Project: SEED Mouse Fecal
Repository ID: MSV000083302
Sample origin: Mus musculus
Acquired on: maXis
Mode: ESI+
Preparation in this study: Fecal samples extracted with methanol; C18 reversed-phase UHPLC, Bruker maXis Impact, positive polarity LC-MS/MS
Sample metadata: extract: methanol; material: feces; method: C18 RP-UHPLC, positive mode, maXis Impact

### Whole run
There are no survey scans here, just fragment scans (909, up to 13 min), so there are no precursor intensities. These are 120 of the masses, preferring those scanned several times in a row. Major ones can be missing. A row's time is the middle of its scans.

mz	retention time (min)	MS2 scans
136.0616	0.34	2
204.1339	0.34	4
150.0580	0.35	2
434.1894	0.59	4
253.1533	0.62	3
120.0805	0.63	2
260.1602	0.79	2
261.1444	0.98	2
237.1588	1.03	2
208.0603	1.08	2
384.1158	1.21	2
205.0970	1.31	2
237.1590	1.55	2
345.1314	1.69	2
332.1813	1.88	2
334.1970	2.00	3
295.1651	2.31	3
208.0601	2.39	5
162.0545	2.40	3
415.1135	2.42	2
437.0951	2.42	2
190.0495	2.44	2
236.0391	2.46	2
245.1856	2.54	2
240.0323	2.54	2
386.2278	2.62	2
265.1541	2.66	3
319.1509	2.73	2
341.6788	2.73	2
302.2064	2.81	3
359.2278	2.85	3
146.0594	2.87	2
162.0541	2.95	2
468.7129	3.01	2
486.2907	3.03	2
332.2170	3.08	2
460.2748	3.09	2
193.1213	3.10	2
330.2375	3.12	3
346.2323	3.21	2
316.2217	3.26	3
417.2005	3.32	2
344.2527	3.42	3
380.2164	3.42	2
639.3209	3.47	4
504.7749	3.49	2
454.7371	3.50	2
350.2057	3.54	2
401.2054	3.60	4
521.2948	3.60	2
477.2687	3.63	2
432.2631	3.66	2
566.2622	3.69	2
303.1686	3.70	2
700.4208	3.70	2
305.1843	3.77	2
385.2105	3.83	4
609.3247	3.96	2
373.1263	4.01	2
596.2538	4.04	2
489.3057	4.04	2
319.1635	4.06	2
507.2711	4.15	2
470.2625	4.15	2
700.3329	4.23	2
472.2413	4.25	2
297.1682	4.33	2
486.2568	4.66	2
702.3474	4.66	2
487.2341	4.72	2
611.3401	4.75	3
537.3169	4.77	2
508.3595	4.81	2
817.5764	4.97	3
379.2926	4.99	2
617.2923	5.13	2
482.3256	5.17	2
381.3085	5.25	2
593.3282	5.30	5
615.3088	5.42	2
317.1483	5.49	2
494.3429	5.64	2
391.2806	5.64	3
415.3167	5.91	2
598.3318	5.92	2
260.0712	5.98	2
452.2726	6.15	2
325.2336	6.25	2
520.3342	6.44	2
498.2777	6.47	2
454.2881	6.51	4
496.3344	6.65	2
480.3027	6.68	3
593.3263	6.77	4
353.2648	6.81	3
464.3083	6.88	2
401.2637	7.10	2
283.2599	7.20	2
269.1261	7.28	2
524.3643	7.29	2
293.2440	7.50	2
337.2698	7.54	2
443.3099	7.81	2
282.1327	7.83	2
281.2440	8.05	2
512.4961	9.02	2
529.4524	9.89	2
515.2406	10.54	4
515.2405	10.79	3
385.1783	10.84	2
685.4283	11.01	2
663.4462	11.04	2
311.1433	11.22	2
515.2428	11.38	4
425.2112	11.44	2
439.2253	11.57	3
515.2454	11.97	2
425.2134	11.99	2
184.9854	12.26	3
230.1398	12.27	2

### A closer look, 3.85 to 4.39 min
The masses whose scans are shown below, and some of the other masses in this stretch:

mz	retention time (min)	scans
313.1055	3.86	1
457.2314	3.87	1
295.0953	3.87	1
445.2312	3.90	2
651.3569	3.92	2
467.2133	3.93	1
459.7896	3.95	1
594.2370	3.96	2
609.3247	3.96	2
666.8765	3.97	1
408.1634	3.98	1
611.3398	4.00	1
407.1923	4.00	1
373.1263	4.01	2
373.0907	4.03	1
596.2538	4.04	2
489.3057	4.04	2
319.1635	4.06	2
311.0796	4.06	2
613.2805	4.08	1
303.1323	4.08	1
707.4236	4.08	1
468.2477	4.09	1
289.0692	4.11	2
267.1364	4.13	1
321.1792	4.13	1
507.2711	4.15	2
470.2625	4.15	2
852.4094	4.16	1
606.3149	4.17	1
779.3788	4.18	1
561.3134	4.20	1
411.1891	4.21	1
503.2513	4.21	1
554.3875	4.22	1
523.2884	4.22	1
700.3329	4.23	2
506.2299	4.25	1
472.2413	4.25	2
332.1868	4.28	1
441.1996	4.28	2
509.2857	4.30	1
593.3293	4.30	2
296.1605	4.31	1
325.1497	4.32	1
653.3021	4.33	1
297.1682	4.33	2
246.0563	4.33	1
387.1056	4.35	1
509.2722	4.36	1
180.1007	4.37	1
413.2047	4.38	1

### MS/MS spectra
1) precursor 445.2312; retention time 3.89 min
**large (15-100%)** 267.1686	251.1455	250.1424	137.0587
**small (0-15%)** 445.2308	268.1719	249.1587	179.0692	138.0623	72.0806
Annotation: Fragments: 267.1686 C14H23N2O3+, 250.1424 C14H20NO3+, 137.0587 C8H9O2+. [M+H]+ of C24H32N2O6; best candidate, uncertain: JBIR-94, COc1cc(CCC(=O)NCCCCNC(=O)CCc2ccc(O)c(OC)c2)ccc1O.
Structure candidates for C24H32N2O6 [M+H]+, most likely first:
  JBIR-94, COc1cc(CCC(=O)NCCCCNC(=O)CCc2ccc(O)c(OC)c2)ccc1O: 69%
  other: 31%

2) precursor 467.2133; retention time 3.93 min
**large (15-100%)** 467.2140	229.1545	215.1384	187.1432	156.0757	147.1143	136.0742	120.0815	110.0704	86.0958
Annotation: Comes out with scan 1, and the two masses fit one molecule, C24H32N2O6, as [M+H]+ there and [M+Na]+ here. That would make the ion C24H32N2NaO6+.

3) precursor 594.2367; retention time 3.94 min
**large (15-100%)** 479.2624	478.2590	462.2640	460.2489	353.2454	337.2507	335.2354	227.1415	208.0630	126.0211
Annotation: Fragment formulas: 227.1415 C16H19O+, 208.0630 C7H14NO4S+, 126.0211 C2H8NO3S+. Tentative composition C26H44NO10S2+. Class: Steroids and steroid derivatives.

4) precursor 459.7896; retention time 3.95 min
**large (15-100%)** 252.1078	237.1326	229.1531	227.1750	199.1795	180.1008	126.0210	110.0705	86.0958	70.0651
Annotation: Fragments with one fitting formula: 86.0958 C5H12N+, 70.0651 C4H8N+.

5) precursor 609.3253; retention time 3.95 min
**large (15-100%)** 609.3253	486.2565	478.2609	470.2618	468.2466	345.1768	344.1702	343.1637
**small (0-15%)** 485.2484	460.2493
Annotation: Assigned ions: 478.2609 C29H36NO5+, 460.2493 C29H34NO4+. Tentative composition C33H45N4O7+.

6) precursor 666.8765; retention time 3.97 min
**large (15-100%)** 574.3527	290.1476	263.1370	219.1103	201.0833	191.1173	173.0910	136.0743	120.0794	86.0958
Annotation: Fragments with one fitting formula: 86.0958 C5H12N+.

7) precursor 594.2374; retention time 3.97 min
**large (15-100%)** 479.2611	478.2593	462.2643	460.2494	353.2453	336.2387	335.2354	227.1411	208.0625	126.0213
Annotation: Peaks explained: 208.0625 C7H14NO4S+, 126.0213 C2H8NO3S+. Ion C26H44NO10S2+, likely [M+H]+ of C26H43NO10S2; structure open. Class: Steroids and steroid derivatives.
Structure candidates for C26H43NO10S2 [M+H]+, most likely first:
  CC(CCC(=O)NCCS(=O)(=O)O)C1CCC2C3C(=O)CC4CC(OS(=O)(=O)O)CCC4(C)C3CC(O)C12C (in silico): 4%
  CC(CCC(=O)NCCS(=O)(=O)O)C1CCC2C3C(OS(=O)(=O)O)CC4CC(=O)CCC4(C)C3CC(O)C12C (in silico): 3%
  CC(CCC(=O)NCCS(=O)(=O)O)C1CCC2C3C(O)CC4CC(=O)CCC4(C)C3CC(OS(=O)(=O)O)C12C (in silico): 3%
  other: 90%

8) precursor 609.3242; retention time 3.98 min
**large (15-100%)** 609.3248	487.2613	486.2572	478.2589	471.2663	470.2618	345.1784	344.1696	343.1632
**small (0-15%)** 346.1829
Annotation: Tentative composition C33H45N4O7+.

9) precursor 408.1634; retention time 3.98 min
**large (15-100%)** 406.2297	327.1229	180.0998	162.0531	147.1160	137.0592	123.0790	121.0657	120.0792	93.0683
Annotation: Peaks explained: 327.1229 C19H19O5+, 147.1160 C11H15+, 137.0592 C8H9O2+, 120.0792 C8H10N+. Tentative composition C20H26NO8+.

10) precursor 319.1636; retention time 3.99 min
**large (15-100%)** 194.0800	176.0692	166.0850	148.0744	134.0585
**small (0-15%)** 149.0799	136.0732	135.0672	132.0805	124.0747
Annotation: Assigned ions: 194.0800 C10H12NO3+, 176.0692 C10H10NO2+, 166.0850 C9H12NO2+, 148.0744 C9H10NO+. Ion C17H23N2O4+, likely [M+H]+ of C17H22N2O4; structure open.

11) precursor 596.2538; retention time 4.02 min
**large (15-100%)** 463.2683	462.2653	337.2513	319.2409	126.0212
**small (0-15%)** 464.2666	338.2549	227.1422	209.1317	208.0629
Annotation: Peaks explained: 227.1422 C16H19O+, 209.1317 C16H17+, 208.0629 C7H14NO4S+, 126.0212 C2H8NO3S+. [M+H]+ of C26H45NO10S2; a weak lead is 3-Sulfocholyltaurine, CC(CCC(=O)NCCS(=O)(=O)O)C1CCC2C3C(O)CC4CC(OS(=O)(=O)O)CCC4(C)C3CC(O)C12C or something close to it. Class: Steroids and steroid derivatives.
Structure candidates for C26H45NO10S2 [M+H]+, most likely first:
  3-Sulfocholyltaurine, CC(CCC(=O)NCCS(=O)(=O)O)C1CCC2C3C(O)CC4CC(OS(=O)(=O)O)CCC4(C)C3CC(O)C12C: 40%
  CC(CCC(=O)NCCS(=O)(=O)O)C1CCC2C3C(OS(=O)(=O)O)CC4CC(O)CCC4(C)C3CC(O)C12C: 13%
  CC(CCC(=O)NCCS(=O)(=O)O)C1CCC2C3C(OS(=O)(=O)O)C(O)C4CC(O)CCC4(C)C3CCC12C: 6%
  other: 41%

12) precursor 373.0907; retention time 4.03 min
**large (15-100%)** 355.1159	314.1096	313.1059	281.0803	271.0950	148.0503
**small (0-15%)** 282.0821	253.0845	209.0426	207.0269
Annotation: Fragment formulas: 281.0803 C17H13O4+, 271.0950 C16H15O4+, 253.0845 C16H13O3+, 209.0426 C10H9O5+. [M+H]+ of C19H16O8; a weak lead is COc1c2c(cc3ccc(=O)oc13)OC(c1ccc(O)c(O)c1)C(CO)O2 or something close to it. Class: Coumarinolignans.
Structure candidates for C19H16O8 [M+H]+, most likely first:
  COc1c2c(cc3ccc(=O)oc13)OC(c1ccc(O)c(O)c1)C(CO)O2: 14%
  COc1cc2ccc(=O)oc2c2c1OC(c1ccc(O)c(O)c1)C(CO)O2 (in silico): 5%
  COc1cc2ccc(=O)oc2c2c1OC(CO)C(c1ccc(O)c(O)c1)O2 (in silico): 4%
  other: 77%

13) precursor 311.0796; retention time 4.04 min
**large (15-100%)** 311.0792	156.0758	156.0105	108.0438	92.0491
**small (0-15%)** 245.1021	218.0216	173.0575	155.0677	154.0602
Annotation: Peaks explained: 156.0758 C6H10N3O2+, 108.0438 C6H6NO+. Likely Sulfadimethoxine, COc1cc(NS(=O)(=O)c2ccc(N)cc2)nc(OC)n1 (C12H14N4O4S, [M+H]+). Class: Benzene and substituted derivatives.
Structure candidates for C12H14N4O4S [M+H]+, most likely first:
  Sulfadimethoxine, COc1cc(NS(=O)(=O)c2ccc(N)cc2)nc(OC)n1: 79%
  sulphamoprine, COc1cc(OC)nc(NS(=O)(=O)c2ccc(N)cc2)n1: 9%
  Sulfadoxine, COc1ncnc(NS(=O)(=O)c2ccc(N)cc2)c1OC: 5%
  other: 7%

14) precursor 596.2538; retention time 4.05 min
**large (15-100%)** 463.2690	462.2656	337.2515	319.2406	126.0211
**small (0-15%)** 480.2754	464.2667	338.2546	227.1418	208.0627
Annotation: Peaks explained: 227.1418 C16H19O+, 208.0627 C7H14NO4S+, 126.0211 C2H8NO3S+. [M+H]+ of C26H45NO10S2; a weak lead is 3-Sulfocholyltaurine, CC(CCC(=O)NCCS(=O)(=O)O)C1CCC2C3C(O)CC4CC(OS(=O)(=O)O)CCC4(C)C3CC(O)C12C or something close to it. Class: Steroids and steroid derivatives.
Structure candidates for C26H45NO10S2 [M+H]+, most likely first:
  3-Sulfocholyltaurine, CC(CCC(=O)NCCS(=O)(=O)O)C1CCC2C3C(O)CC4CC(OS(=O)(=O)O)CCC4(C)C3CC(O)C12C: 40%
  CC(CCC(=O)NCCS(=O)(=O)O)C1CCC2C3C(OS(=O)(=O)O)CC4CC(O)CCC4(C)C3CC(O)C12C: 13%
  CC(CCC(=O)NCCS(=O)(=O)O)C1CCC2C3C(OS(=O)(=O)O)C(O)C4CC(O)CCC4(C)C3CCC12C: 6%
  other: 41%

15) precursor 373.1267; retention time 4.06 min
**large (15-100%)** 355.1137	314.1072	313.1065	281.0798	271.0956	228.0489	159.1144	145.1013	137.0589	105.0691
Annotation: Mass differences fit H2O to 355.1137, C2H4O2 to 313.1065. Formula candidates: C21H17N4O3+ 0.17.

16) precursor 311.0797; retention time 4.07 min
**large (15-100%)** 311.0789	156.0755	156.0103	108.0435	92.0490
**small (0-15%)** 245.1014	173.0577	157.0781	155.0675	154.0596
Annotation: Likely Sulfadimethoxine, COc1cc(NS(=O)(=O)c2ccc(N)cc2)nc(OC)n1 (C12H14N4O4S, [M+H]+).
Structure candidates for C12H14N4O4S [M+H]+, most likely first:
  Sulfadimethoxine, COc1cc(NS(=O)(=O)c2ccc(N)cc2)nc(OC)n1: 79%
  sulphamoprine, COc1cc(OC)nc(NS(=O)(=O)c2ccc(N)cc2)n1: 9%
  Sulfadoxine, COc1ncnc(NS(=O)(=O)c2ccc(N)cc2)c1OC: 5%
  other: 7%

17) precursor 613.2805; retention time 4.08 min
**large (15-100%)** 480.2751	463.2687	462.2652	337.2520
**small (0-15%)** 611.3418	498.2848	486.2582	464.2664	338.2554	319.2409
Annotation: Comes out with scan 11, and the two masses fit one molecule, C26H45NO10S2, as [M+H]+ there and [M+NH4]+ here. That would make the ion C26H49N2O10S2+.

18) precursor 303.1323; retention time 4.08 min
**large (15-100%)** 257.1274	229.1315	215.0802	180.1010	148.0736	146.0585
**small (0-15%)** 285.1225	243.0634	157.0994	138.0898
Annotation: Mass differences fit H2O to 285.1225, CH2O2 to 257.1274, C2H2O3 to 229.1315. Tentative composition C16H19N2O4+. A better scan would help confirm this.

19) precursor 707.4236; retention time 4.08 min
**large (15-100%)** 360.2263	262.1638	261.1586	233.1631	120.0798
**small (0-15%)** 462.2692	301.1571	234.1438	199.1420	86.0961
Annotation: Fragments with one fitting formula: 86.0961 C5H12N+.

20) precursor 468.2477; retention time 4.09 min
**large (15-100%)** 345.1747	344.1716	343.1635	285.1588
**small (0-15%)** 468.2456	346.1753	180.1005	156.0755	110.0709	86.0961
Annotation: Formula candidates: C26H34N3O5+ 0.12.

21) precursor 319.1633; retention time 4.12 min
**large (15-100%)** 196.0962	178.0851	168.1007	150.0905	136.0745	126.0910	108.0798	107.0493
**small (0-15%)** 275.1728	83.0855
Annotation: Mass differences fit CO2 to 275.1728. Peaks explained: 196.0962 C10H14NO3+, 178.0851 C10H12NO2+, 168.1007 C9H14NO2+, 150.0905 C9H12NO+, 136.0745 C8H10NO+, 108.0798 C7H10N+. Tentative composition C17H23N2O4+.

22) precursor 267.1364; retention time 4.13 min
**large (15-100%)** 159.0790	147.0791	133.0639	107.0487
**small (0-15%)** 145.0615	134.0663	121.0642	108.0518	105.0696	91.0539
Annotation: Peaks explained: 159.0790 C11H11O+, 147.0791 C10H11O+, 133.0639 C9H9O+, 121.0642 C8H9O+, 107.0487 C7H7O+, 105.0696 C8H9+. Ion C18H19O2+, likely [M+H]+ of C18H18O2; structure open.
Structure candidates for C18H18O2 [M+H]+, most likely first:
  4b,5,6,10b,11,12-hexahydrochrysene-2,8-diol, Oc1ccc2c(c1)CCC1c3ccc(O)cc3CCC21: 8%
  Oc1ccc2c(c1)CCC1(C2)Cc2ccc(O)cc2C1: 5%
  Oc1ccc2c(c1)CC1(CC2)Cc2ccc(O)cc2C1: 4%
  other: 83%

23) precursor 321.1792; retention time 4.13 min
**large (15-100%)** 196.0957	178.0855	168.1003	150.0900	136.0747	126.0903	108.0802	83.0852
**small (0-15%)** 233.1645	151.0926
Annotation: Peaks explained: 168.1003 C9H14NO2+, 150.0900 C9H12NO+, 136.0747 C8H10NO+, 108.0802 C7H10N+. Ion C17H25N2O4+, likely [M+H]+ of C17H24N2O4; structure open.

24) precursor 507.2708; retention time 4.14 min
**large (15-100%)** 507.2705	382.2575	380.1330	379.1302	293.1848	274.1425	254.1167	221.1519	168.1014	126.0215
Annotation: Assigned ions: 221.1519 C14H21O2+, 168.1014 C9H14NO2+, 126.0215 C2H8NO3S+. Tentative composition C23H43N2O8S+.
Structure candidates for C23H42N2O8S [M+H]+, most likely first:
  C[N+](C)(C)CC(CC(=O)[O-])OC(=O)CCCCCCCC=CCCCC(=O)NCCS(=O)(=O)O (in silico): 18%
  other: 82%

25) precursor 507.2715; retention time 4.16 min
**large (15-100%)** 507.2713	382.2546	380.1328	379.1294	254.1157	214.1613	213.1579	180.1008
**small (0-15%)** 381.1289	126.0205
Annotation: No confident match or formula.

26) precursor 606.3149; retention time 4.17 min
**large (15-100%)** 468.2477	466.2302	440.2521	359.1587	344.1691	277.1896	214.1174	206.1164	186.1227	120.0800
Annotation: Unassigned.

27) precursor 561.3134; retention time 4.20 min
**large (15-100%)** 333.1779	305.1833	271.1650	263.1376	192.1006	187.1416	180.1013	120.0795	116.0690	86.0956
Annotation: Fragments with one fitting formula: 116.0690 C5H10NO2+, 86.0956 C5H12N+.

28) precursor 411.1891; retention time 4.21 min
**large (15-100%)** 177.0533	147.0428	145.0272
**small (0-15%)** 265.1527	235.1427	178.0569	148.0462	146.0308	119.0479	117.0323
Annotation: Fragment formulas: 235.1427 C13H19N2O2+, 177.0533 C10H9O3+, 147.0428 C9H7O2+, 145.0272 C9H5O2+. Likely COc1cc(C=CC(=O)NCCCCNC(=O)C=Cc2ccc(O)cc2)ccc1O (C23H26N2O5, [M+H]+). Class: Cinnamic acids and derivatives.
Structure candidates for C23H26N2O5 [M+H]+, most likely first:
  COc1cc(C=CC(=O)NCCCCNC(=O)C=Cc2ccc(O)cc2)ccc1O: 72%
  Coumaroyl feruloylputrescine, COc1cc(C=CC(=O)N(CCCCN)C(=O)C=Cc2ccc(O)cc2)ccc1O: 4%
  other: 24%

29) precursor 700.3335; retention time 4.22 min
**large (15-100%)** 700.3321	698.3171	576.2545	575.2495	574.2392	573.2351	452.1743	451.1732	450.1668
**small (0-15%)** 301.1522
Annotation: Formula candidates: C37H50NO12+ 0.42; C43H46N3O6+ 0.14.

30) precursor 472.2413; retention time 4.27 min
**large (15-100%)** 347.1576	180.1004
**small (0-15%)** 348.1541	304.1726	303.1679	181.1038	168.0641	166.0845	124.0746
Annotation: Formula candidates: C23H39NO7P+ 0.23.

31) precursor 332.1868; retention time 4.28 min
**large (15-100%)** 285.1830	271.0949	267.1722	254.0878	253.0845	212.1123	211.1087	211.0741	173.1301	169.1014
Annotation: Likely calcium adduct ion: CaC18H30NO2+.

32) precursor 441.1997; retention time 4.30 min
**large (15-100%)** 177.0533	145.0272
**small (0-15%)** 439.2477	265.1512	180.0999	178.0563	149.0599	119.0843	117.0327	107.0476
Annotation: Likely Diferuloyl putrescine, COc1cc(C=CC(=O)NCCCCNC(=O)C=Cc2ccc(O)c(OC)c2)ccc1O (C24H28N2O6, [M+H]+).
Structure candidates for C24H28N2O6 [M+H]+, most likely first:
  Diferuloyl putrescine, COc1cc(C=CC(=O)NCCCCNC(=O)C=Cc2ccc(O)c(OC)c2)ccc1O: 80%
  other: 20%

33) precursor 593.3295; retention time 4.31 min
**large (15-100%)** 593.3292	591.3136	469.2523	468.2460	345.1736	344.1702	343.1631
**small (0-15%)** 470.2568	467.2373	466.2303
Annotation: Assigned product ions: 469.2523 C28H37O6+, 467.2373 C28H35O6+. Ion C33H45N4O6+, likely [M+H]+ of C33H44N4O6; structure open. Class: Tetrapyrroles and derivatives.
Structure candidates for C33H44N4O6 [M+H]+, most likely first:
  CCC1=C(C)C(=O)NC1CC1=NC(=Cc2[nH]c(CC3NC(=O)C(CC)C3C)c(C)c2CCC(=O)O)C(CCC(=O)O)=C1C (in silico): 12%
  CCC=C(C)C(Cc1[nH]c(C=C2N=C(CC3NC(=O)C(C)=C3CC)C(C)=C2CCC(=O)O)c(CCC(=O)O)c1C)NC=O: 4%
  other: 84%

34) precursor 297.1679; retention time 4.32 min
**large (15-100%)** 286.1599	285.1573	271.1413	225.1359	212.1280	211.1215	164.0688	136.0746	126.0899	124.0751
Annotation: Tentative composition C16H25O5+. A better scan would help confirm this. Much of the strong signal is not assigned to this ion.

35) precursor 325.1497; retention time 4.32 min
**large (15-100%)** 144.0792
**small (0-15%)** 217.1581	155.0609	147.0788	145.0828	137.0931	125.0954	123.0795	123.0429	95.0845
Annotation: Formula candidates: C14H21N4O5+ 0.09.

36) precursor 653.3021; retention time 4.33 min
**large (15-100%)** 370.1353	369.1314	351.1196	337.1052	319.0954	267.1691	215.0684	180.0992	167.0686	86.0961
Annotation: Fragments with one fitting formula: 86.0961 C5H12N+.

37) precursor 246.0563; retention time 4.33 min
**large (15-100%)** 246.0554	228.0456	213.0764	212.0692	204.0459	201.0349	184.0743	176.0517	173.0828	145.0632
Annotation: Mass differences fit H2O to 228.0456, H2S to 212.0692, C2H2O to 204.0459, CH3NO to 201.0349. Formula candidates: C13H12NO2S+ 0.74. If C13H12NO2S+: fragments: 228.0456 C13H10NOS+, 212.0692 C13H10NO2+, 204.0459 C11H10NOS+, 176.0517 C10H10NS+.

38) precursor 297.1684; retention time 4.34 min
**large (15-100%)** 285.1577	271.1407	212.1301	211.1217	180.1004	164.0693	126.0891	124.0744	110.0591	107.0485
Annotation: Tentative composition C16H25O5+. A better scan would help confirm this. Much of the strong signal is not assigned to this ion.

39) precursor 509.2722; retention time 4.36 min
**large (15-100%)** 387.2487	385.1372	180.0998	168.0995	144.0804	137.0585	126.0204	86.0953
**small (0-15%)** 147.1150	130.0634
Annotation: Fragments with one fitting formula: 144.0804 C10H10N+, 86.0953 C5H12N+.

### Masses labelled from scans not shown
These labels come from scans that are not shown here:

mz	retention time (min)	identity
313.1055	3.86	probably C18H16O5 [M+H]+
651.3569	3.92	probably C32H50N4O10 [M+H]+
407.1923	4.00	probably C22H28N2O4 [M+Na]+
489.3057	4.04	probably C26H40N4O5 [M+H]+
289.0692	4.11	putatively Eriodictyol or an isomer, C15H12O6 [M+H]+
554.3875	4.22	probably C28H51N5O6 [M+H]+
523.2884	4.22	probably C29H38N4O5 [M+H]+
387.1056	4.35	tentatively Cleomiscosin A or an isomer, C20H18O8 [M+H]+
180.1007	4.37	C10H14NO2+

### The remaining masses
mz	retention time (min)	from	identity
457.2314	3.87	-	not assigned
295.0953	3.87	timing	probably [M+H-H2O]+ of the molecule that gives 313.1055 (C18H16O5)
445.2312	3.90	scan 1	tentatively JBIR-94, C24H32N2O6 [M+H]+
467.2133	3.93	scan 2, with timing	probably [M+Na]+ of the molecule that gives 445.2312 (tentatively JBIR-94)
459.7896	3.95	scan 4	not assigned
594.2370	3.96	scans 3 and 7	probably C26H43NO10S2 [M+H]+
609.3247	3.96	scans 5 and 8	tentatively C33H45N4O7+
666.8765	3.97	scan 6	not assigned
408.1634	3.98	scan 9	tentatively C20H26NO8+
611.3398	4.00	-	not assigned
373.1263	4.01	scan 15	not assigned
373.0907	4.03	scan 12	tentatively COc1c2c(cc3ccc(=O)oc13)OC(c1ccc(O)c(O)c1)C(CO)O2 or an isomer, C19H16O8 [M+H]+
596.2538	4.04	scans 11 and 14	tentatively 3-Sulfocholyltaurine or an isomer, C26H45NO10S2 [M+H]+
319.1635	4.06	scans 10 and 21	probably C17H22N2O4 [M+H]+
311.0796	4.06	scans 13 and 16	likely Sulfadimethoxine, C12H14N4O4S [M+H]+, often an added standard
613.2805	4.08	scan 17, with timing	probably [M+NH4]+ of the molecule that gives 596.2538 (tentatively 3-Sulfocholyltaurine or an isomer)
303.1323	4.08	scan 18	tentatively C16H19N2O4+
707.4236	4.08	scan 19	not assigned
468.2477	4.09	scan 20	not assigned
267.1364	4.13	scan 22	probably C18H18O2 [M+H]+
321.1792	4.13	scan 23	probably C17H24N2O4 [M+H]+
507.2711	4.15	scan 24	tentatively C23H43N2O8S+
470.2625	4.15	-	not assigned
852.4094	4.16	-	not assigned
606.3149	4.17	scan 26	not assigned
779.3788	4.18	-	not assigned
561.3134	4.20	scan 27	not assigned
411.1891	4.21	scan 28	likely COc1cc(C=CC(=O)NCCCCNC(=O)C=Cc2ccc(O)cc2)ccc1O, C23H26N2O5 [M+H]+
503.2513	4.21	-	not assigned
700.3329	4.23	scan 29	not assigned
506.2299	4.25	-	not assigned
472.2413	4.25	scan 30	not assigned
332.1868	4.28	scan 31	probably a calcium adduct ion
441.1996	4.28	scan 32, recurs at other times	likely Diferuloyl putrescine, C24H28N2O6 [M+H]+ (perhaps background, or a peak's tail)
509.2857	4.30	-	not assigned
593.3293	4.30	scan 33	probably C33H44N4O6 [M+H]+
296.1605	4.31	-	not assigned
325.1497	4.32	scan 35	not assigned
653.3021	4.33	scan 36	not assigned
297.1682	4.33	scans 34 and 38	tentatively C16H25O5+ (the spectrum may be mixed)
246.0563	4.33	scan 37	not assigned
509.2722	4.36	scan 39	not assigned
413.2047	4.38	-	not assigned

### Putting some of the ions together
- At 3.86 min, 2 masses probably come from one molecule, C18H16O5: 313.1055 [M+H]+ and 295.0953 [M+H-H2O]+.
- At 3.90 min, 2 masses probably come from one molecule, tentatively JBIR-94 (C24H32N2O6): 445.2312 [M+H]+ and 467.2133 [M+Na]+.
- At 4.04 min, 2 masses probably come from one molecule, tentatively 3-Sulfocholyltaurine or an isomer (C26H45NO10S2): 596.2538 [M+H]+ and 613.2805 [M+NH4]+.